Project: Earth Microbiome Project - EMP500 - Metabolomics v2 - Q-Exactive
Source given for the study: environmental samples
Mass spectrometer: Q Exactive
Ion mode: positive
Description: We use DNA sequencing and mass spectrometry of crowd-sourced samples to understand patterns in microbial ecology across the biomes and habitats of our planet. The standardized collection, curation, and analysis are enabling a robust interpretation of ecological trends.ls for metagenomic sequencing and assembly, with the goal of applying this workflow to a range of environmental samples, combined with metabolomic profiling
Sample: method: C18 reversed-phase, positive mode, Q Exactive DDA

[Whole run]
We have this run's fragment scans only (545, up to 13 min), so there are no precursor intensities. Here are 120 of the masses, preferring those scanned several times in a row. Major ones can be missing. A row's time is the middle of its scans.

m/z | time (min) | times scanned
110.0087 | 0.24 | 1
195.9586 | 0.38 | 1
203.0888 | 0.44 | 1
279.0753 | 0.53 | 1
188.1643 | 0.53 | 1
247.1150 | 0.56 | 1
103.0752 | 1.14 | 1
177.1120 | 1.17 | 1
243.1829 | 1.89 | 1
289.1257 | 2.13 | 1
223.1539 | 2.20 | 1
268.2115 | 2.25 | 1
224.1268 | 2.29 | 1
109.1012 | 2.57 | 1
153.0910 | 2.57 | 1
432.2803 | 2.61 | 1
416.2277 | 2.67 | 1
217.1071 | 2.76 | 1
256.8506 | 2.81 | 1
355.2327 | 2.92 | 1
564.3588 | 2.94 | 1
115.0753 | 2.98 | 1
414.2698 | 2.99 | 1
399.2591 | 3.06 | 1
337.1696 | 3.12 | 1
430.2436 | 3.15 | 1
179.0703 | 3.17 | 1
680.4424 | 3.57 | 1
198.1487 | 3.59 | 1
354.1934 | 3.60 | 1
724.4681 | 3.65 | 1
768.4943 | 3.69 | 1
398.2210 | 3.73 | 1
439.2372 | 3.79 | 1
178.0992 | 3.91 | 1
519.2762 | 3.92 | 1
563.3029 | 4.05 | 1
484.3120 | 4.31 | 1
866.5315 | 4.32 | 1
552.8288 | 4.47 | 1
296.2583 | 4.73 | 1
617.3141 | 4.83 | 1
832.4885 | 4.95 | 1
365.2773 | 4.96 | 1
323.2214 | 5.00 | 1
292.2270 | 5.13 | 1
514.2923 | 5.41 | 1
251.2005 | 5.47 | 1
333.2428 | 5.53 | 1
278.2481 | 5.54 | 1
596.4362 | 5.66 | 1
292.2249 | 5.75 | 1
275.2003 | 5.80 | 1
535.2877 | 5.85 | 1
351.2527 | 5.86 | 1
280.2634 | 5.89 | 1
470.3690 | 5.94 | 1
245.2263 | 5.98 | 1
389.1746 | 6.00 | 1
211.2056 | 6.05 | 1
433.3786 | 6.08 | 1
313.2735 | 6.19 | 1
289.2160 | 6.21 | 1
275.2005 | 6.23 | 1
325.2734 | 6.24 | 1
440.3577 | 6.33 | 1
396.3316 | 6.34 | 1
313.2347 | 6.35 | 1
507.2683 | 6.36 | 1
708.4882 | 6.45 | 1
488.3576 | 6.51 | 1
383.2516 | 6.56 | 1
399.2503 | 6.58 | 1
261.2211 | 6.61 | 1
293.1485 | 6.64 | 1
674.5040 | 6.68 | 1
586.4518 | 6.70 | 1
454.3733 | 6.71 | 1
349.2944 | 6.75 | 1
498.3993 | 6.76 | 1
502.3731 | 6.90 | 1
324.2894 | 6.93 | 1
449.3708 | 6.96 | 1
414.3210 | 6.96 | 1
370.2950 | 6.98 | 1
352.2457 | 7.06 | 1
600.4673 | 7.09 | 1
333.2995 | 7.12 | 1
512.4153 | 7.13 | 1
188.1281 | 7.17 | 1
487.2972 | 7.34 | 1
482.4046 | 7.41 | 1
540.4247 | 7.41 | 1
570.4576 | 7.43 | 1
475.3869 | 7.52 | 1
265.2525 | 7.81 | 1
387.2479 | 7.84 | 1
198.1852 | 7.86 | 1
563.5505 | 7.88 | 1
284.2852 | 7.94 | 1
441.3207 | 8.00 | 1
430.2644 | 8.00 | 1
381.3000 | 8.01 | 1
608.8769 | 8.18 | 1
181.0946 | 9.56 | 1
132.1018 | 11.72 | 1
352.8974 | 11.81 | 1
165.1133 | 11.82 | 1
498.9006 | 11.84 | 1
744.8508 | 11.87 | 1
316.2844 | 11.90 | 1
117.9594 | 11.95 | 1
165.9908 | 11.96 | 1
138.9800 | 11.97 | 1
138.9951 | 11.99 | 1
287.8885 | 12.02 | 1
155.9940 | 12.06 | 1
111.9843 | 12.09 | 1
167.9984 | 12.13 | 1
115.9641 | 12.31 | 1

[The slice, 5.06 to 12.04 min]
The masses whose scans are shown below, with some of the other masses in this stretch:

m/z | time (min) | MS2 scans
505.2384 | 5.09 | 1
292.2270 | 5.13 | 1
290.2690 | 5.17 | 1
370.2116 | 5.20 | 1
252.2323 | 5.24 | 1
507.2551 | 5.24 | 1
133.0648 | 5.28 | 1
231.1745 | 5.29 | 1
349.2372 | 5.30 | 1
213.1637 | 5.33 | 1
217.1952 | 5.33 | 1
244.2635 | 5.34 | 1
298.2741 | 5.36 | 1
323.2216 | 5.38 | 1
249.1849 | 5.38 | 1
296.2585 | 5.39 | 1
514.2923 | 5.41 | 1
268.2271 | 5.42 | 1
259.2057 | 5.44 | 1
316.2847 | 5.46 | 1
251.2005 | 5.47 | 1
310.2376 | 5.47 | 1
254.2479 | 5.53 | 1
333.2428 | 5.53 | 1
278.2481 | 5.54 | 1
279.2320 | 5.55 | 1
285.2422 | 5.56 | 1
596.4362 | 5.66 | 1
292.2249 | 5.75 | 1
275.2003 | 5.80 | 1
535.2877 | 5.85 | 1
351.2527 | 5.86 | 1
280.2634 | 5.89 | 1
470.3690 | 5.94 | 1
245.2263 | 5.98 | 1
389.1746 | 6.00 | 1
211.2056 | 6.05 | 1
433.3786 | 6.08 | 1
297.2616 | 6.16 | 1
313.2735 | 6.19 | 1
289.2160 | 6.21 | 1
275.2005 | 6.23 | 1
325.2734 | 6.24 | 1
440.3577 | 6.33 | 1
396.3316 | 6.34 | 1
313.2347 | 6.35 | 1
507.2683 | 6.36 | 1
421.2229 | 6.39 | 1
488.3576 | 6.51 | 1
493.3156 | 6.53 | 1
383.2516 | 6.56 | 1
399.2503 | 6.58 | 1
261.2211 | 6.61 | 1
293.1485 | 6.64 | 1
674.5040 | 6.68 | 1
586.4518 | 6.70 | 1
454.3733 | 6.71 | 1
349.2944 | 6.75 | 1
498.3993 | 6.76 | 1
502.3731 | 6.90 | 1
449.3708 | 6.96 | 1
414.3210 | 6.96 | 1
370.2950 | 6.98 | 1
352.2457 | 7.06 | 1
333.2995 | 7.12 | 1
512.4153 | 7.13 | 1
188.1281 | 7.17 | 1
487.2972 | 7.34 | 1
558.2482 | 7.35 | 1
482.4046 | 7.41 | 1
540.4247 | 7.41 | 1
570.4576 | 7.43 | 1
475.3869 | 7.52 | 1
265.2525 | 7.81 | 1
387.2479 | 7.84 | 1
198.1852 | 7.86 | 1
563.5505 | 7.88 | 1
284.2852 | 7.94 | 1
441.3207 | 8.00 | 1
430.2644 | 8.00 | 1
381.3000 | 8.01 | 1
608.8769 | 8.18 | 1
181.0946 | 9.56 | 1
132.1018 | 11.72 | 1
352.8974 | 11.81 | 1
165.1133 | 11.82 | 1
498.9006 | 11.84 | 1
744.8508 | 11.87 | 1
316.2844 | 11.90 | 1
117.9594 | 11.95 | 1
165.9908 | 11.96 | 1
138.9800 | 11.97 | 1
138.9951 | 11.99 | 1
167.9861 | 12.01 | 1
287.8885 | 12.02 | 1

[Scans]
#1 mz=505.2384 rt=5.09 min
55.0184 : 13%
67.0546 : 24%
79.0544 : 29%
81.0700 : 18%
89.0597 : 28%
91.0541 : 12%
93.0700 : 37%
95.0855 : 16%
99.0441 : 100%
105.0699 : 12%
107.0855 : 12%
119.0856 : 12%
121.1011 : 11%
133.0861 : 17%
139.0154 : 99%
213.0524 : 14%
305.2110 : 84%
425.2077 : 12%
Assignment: Low-mass fragments fit 99.0441 C5H7O2+, 93.0700 C7H9+, 89.0597 C4H9O2+, 79.0544 C6H7+, 67.0546 C5H7+. Possible markers: 89.0597 (polyethylene glycol unit).

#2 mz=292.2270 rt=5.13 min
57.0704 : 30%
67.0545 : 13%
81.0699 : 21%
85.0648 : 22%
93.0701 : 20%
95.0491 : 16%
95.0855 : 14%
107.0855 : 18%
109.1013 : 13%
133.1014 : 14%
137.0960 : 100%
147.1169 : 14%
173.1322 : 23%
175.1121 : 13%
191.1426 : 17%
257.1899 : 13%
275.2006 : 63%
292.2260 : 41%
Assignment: Tentative composition C18H30NO2+. (p = 0.79)

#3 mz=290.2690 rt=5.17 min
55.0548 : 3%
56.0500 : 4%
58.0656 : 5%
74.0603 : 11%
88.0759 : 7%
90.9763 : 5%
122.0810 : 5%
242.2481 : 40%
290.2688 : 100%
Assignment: The ion is C16H36NO3+. (p = 0.99)

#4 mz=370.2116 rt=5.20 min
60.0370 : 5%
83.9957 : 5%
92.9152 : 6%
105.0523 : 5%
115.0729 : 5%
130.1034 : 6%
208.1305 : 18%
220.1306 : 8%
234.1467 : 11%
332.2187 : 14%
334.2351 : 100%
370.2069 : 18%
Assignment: Tentative composition C18H34ClNNaO3+. (p = 0.57)

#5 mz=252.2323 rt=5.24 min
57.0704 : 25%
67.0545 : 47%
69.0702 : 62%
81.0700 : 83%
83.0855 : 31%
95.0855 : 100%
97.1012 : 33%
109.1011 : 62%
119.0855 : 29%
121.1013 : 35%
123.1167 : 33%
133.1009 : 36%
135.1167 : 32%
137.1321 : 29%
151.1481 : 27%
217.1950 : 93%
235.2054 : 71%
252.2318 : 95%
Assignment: Tentatively the lipid FA 16:2 amide (C16H29NO, [M+H]+). (p = 0.55)

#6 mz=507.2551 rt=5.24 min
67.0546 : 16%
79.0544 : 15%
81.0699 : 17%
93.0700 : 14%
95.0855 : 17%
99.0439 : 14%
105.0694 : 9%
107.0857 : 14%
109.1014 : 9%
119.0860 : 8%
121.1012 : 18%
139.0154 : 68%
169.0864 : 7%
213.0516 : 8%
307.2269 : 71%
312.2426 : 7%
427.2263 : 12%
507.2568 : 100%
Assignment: Candidate ion formulas, none certain: C25H40NaO9+ 0.15. Low-mass fragments fit 121.1012 C9H13+, 95.0855 C7H11+, 81.0699 C6H9+, 79.0544 C6H7+, 67.0546 C5H7+.

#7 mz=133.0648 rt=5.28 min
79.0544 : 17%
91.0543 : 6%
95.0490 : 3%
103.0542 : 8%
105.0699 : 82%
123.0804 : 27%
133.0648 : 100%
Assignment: The ion is C9H9O+. (p = 1.00)

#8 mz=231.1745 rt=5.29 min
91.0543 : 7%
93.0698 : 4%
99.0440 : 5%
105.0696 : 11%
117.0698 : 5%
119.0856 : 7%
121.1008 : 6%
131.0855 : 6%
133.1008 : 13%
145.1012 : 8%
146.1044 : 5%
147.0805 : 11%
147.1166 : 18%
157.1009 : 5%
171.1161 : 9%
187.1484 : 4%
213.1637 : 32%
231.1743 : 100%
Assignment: The ion is C16H23O+. (p = 1.00)

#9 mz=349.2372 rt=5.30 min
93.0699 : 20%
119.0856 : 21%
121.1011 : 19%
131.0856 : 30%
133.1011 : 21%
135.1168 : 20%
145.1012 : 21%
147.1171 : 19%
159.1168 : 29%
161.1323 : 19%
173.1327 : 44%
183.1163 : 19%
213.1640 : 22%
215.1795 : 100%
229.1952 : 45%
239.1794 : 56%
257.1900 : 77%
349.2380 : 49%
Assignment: The ion is C21H33O4+. (p = 1.00)

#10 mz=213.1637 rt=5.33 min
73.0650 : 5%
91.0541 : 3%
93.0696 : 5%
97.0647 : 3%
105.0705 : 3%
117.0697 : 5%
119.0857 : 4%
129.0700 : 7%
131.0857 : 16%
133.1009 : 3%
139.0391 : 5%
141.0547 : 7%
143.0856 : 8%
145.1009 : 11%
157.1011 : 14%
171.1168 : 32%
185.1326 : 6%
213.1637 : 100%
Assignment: The ion is C16H21+. (p = 1.00)

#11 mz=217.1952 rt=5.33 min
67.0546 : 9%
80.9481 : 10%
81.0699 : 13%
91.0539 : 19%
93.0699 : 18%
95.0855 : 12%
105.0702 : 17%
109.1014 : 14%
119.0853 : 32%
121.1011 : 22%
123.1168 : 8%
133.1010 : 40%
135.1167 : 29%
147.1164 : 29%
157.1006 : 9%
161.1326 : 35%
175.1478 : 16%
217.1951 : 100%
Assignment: The ion is C16H25+. (p = 1.00)

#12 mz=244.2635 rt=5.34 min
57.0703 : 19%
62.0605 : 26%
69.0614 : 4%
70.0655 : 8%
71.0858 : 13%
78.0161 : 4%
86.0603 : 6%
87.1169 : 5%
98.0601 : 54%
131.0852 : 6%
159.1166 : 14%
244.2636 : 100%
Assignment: Tentative composition C15H34NO+.

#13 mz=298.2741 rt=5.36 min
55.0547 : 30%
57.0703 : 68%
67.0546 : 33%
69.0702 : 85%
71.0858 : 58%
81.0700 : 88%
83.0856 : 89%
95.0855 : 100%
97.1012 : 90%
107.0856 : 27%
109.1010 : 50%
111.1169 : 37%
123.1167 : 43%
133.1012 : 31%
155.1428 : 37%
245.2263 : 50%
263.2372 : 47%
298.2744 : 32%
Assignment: The ion is C18H36NO2+. (p = 1.00)

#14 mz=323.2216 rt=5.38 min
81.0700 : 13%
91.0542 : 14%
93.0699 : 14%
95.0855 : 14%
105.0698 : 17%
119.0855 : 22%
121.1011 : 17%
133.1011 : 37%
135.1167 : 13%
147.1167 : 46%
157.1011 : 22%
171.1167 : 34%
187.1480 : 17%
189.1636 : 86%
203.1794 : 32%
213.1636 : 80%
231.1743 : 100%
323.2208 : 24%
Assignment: The ion is C19H31O4+. (p = 1.00)

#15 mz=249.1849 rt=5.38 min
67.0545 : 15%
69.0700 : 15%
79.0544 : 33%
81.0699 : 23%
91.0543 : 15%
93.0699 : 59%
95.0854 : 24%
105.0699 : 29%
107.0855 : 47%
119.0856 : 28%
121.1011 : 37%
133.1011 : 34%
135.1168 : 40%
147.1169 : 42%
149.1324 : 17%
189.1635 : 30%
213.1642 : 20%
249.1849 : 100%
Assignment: The ion is C16H25O2+. (p = 1.00)

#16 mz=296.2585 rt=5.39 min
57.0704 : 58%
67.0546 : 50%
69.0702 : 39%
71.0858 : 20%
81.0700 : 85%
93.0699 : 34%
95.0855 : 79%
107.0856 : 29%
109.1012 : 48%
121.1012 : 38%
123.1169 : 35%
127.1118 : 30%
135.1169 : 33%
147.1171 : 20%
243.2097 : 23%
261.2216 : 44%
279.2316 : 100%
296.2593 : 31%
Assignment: The ion is C18H34NO2+. (p = 1.00)

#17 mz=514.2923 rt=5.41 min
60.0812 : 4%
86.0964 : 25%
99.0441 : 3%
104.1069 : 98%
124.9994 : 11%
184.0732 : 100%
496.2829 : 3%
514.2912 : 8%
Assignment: Level 3: LPC 18:5 | C26H44NO7P | [M+H]+.

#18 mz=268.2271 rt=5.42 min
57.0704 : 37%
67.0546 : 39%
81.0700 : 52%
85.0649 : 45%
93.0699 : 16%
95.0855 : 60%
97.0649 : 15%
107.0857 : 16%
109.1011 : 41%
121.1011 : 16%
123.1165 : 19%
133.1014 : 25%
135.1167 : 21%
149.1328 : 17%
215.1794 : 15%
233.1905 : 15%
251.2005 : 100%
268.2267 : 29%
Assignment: The ion is C16H30NO2+. (p = 0.97)

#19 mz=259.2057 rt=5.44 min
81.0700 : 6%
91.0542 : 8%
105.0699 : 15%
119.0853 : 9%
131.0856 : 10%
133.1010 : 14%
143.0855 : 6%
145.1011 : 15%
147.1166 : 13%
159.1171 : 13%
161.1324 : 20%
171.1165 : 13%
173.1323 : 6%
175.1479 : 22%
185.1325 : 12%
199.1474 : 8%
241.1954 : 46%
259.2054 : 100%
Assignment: The ion is C18H27O+. (p = 1.00)

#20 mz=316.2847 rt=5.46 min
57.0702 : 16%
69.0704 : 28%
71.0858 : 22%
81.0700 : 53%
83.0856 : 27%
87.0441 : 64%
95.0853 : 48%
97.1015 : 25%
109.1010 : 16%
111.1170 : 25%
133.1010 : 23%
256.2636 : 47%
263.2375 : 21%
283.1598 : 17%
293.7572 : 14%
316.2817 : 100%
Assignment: The ion is C18H38NO3+. (p = 0.99)

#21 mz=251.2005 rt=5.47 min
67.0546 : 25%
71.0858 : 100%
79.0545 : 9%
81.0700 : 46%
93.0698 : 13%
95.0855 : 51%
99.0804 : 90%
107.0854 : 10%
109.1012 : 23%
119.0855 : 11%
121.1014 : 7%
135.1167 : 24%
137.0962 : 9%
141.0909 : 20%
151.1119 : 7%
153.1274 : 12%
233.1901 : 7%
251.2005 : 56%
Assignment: The ion is C16H27O2+. (p = 1.00)

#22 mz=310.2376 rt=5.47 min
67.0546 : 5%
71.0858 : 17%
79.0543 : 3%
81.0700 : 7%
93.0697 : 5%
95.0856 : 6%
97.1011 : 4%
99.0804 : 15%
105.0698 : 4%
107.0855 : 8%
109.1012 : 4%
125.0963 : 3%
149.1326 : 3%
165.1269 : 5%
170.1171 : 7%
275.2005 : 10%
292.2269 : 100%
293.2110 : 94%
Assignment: The ion is C18H32NO3+. (p = 1.00)

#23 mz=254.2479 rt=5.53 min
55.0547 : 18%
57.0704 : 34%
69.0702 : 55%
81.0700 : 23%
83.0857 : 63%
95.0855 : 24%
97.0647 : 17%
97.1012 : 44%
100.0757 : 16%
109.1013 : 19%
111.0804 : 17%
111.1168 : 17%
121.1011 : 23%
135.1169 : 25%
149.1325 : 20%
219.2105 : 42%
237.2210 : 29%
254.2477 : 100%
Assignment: Likely formula C16H31NO ([M+H]+, ion C16H32NO+). (p = 0.75)

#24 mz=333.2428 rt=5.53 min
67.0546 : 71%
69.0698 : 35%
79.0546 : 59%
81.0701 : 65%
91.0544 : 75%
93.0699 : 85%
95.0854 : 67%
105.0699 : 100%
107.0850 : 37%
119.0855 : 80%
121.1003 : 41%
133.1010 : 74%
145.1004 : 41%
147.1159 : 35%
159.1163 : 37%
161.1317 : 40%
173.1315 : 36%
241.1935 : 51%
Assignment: The ion is C21H33O3+. (p = 0.99)

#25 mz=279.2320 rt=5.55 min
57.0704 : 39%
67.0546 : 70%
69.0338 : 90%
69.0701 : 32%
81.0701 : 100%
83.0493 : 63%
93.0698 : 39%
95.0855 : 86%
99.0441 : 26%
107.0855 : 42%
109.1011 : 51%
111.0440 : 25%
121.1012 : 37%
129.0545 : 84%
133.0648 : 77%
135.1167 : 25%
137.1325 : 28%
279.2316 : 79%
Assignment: The ion is C18H31O2+. (p = 1.00)

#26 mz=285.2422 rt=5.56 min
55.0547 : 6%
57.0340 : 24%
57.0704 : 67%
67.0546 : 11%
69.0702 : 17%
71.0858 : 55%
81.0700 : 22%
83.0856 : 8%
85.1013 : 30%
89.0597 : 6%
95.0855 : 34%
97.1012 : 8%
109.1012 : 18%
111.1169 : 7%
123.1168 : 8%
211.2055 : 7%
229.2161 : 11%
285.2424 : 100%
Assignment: [M+H-H2O]+ of MG 14:0, C17H34O4; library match, given at the level the spectrum supports. The spectrum gives chain length, not branching or attachment site.

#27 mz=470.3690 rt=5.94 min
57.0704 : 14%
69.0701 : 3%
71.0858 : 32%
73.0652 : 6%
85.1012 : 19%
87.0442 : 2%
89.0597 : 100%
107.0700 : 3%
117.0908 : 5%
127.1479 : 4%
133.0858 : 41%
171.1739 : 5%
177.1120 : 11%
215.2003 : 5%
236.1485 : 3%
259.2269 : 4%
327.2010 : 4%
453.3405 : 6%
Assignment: Tentatively CCCCCCCCCOCCOCCOCCOCCOCCOCCOCCO or a related isomer (C23H48O8, [M+NH4]+). (p = 0.52).
Structure candidates for C23H48O8 [M+NH4]+, most likely first:
  CCCCCCCCCOCCOCCOCCOCCOCCOCCOCCO 41%
  CCC(C)CCCCCOCCOCCOCCOCCOCCOCCOCCO (in silico) 3%
  CC(C)CCCCCCOCCOCCOCCOCCOCCOCCOCCO (in silico) 3%
  other 53%

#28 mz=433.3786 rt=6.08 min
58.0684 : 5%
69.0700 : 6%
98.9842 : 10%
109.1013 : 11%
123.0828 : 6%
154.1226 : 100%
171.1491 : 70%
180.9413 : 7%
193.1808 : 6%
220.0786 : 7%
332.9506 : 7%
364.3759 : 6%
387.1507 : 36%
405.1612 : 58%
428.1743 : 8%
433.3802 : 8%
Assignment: Tentative composition C27H49N2O2+. (p = 0.83)

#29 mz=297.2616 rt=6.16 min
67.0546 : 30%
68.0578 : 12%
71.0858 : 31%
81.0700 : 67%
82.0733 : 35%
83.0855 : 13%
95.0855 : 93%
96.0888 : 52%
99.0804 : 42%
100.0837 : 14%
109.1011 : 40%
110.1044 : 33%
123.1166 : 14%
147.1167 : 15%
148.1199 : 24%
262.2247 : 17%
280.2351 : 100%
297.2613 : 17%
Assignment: The ion is C18H34NO2+. What was isolated is the M+1 isotope of that ion. (p = 0.96)

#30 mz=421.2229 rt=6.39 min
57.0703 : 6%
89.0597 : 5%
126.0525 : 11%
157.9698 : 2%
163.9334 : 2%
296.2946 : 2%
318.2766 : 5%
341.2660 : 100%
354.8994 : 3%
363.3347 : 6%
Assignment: Tentatively 2-[2-(2-dodecoxyethoxy)ethoxy]ethyl hydrogen sulfate, CCCCCCCCCCCCOCCOCCOCCOS(=O)(=O)O or a related isomer (C18H38O7S, [M+Na]+). (p = 0.51)

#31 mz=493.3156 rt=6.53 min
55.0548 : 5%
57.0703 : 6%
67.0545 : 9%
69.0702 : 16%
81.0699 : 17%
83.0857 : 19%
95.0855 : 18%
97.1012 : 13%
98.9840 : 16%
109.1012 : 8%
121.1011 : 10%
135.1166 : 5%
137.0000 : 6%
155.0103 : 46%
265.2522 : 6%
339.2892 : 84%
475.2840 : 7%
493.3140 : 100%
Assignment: Tentative composition C28H45O7+. Another ion of the same compound would help confirm this. (p = 0.66)

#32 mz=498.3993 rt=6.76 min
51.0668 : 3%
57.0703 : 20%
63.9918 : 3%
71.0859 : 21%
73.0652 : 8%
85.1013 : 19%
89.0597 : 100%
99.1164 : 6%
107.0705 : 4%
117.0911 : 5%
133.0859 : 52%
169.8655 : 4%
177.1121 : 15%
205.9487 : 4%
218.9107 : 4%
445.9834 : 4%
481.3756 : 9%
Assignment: Tentatively CCCCCCCCCCCOCCOCCOCCOCCOCCOCCOCCO or a related isomer (C25H52O8, [M+NH4]+). (p = 0.52) Likely class: Organooxygen compounds.

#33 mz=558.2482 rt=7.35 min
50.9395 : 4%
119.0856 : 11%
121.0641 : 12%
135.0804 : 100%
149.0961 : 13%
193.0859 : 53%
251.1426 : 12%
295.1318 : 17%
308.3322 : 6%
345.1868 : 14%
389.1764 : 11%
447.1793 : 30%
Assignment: Low-mass fragments fit 149.0961 C10H13O+, 135.0804 C9H11O+, 119.0856 C9H11+.

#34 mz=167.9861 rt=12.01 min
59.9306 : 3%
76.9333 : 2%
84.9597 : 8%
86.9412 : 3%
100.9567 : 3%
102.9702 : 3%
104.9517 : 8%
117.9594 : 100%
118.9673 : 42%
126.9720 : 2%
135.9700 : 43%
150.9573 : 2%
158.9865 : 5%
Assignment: Likely inorganic or metal-containing ion. (p = 0.80)

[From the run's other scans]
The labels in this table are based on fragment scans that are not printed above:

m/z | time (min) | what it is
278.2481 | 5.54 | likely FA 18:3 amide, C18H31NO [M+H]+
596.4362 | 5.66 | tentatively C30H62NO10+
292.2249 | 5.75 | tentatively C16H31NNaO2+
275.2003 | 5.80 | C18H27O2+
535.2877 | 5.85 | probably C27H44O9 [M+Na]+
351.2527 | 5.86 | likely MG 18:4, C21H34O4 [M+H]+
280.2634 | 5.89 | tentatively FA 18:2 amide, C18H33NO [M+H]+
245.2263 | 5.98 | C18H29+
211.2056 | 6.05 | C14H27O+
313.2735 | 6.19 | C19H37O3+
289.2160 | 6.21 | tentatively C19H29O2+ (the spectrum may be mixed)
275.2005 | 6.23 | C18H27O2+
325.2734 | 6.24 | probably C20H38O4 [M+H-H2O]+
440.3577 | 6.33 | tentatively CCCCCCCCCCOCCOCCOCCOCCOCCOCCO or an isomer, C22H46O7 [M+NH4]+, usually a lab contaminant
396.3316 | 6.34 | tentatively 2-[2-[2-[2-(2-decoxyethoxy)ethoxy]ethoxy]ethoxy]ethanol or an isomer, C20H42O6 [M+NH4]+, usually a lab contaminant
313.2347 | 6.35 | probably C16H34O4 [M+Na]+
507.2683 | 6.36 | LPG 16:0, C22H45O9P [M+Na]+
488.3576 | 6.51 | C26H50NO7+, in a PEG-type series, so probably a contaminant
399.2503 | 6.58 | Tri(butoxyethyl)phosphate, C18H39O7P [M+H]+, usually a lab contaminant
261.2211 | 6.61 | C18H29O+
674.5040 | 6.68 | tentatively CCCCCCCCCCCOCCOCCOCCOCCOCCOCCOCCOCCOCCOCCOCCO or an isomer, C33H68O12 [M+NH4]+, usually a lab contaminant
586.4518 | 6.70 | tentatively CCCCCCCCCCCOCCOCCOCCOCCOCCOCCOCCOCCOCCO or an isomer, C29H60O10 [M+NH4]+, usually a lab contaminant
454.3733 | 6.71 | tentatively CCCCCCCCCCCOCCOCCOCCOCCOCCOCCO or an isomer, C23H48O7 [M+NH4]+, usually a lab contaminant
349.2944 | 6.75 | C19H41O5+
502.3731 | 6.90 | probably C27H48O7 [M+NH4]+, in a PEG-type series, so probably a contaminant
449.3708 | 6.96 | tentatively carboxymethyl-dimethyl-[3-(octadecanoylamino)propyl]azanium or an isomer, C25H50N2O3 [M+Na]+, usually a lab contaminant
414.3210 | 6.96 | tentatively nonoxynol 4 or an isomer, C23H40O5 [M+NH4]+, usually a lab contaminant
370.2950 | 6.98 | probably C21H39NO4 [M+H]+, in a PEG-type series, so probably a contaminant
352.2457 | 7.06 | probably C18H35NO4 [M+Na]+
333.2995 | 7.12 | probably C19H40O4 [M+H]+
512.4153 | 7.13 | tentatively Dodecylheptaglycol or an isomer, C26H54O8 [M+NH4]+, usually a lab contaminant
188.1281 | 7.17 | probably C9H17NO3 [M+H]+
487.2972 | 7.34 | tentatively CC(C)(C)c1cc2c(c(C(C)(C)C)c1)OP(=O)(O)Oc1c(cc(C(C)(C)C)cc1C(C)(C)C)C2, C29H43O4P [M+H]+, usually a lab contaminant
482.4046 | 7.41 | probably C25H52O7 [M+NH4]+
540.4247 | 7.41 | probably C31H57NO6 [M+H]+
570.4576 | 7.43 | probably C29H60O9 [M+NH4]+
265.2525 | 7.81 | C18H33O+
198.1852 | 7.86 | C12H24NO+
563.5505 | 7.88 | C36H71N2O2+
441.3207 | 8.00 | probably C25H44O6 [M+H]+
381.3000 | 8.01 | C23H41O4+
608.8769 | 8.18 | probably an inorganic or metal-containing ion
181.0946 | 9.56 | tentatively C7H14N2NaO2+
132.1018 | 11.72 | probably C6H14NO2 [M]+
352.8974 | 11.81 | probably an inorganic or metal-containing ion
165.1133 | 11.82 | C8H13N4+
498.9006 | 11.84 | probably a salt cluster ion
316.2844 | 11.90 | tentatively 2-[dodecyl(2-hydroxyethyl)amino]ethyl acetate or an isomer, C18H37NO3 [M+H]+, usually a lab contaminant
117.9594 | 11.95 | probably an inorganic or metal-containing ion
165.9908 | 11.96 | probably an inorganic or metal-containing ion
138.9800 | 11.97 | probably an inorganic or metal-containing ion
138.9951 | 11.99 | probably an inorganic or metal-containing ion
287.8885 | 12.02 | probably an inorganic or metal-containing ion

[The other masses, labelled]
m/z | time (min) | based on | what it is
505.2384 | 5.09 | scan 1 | not assigned
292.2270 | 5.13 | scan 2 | tentatively C18H30NO2+
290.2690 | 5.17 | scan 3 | C16H36NO3+
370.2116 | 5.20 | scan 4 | tentatively C18H34ClNNaO3+
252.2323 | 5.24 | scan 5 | tentatively FA 16:2 amide, C16H29NO [M+H]+
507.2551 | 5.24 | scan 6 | not assigned
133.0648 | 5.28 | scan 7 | C9H9O+
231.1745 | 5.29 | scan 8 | C16H23O+
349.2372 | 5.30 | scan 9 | C21H33O4+
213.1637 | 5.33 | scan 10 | C16H21+
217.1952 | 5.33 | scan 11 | C16H25+
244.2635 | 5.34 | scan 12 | tentatively C15H34NO+
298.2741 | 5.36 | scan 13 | C18H36NO2+
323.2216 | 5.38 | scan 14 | C19H31O4+
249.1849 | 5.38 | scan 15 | C16H25O2+
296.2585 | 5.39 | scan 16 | C18H34NO2+
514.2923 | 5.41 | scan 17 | LPC 18:5, C26H44NO7P [M+H]+
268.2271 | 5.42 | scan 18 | C16H30NO2+
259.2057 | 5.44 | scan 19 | C18H27O+
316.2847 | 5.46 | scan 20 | C18H38NO3+
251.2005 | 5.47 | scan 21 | C16H27O2+
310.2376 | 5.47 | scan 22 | C18H32NO3+
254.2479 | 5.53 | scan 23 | probably C16H31NO [M+H]+
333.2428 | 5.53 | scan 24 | C21H33O3+
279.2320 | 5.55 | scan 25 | C18H31O2+
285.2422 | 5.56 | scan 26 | putatively MG 14:0, C17H34O4 [M+H-H2O]+
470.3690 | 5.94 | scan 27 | tentatively CCCCCCCCCOCCOCCOCCOCCOCCOCCOCCO or an isomer, C23H48O8 [M+NH4]+, usually a lab contaminant
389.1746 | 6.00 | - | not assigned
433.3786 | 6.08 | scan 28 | tentatively C27H49N2O2+
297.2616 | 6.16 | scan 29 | perhaps an isotope peak of C18H34NO2+
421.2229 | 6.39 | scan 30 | tentatively 2-[2-(2-dodecoxyethoxy)ethoxy]ethyl hydrogen sulfate or an isomer, C18H38O7S [M+Na]+, usually a lab contaminant
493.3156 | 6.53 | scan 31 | tentatively C28H45O7+
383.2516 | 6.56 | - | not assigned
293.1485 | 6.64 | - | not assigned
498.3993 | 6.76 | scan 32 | tentatively CCCCCCCCCCCOCCOCCOCCOCCOCCOCCOCCO or an isomer, C25H52O8 [M+NH4]+, usually a lab contaminant
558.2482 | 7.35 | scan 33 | not assigned
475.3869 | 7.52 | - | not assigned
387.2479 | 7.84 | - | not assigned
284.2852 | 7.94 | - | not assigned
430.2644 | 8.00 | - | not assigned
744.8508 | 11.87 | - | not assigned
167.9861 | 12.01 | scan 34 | probably an inorganic or metal-containing ion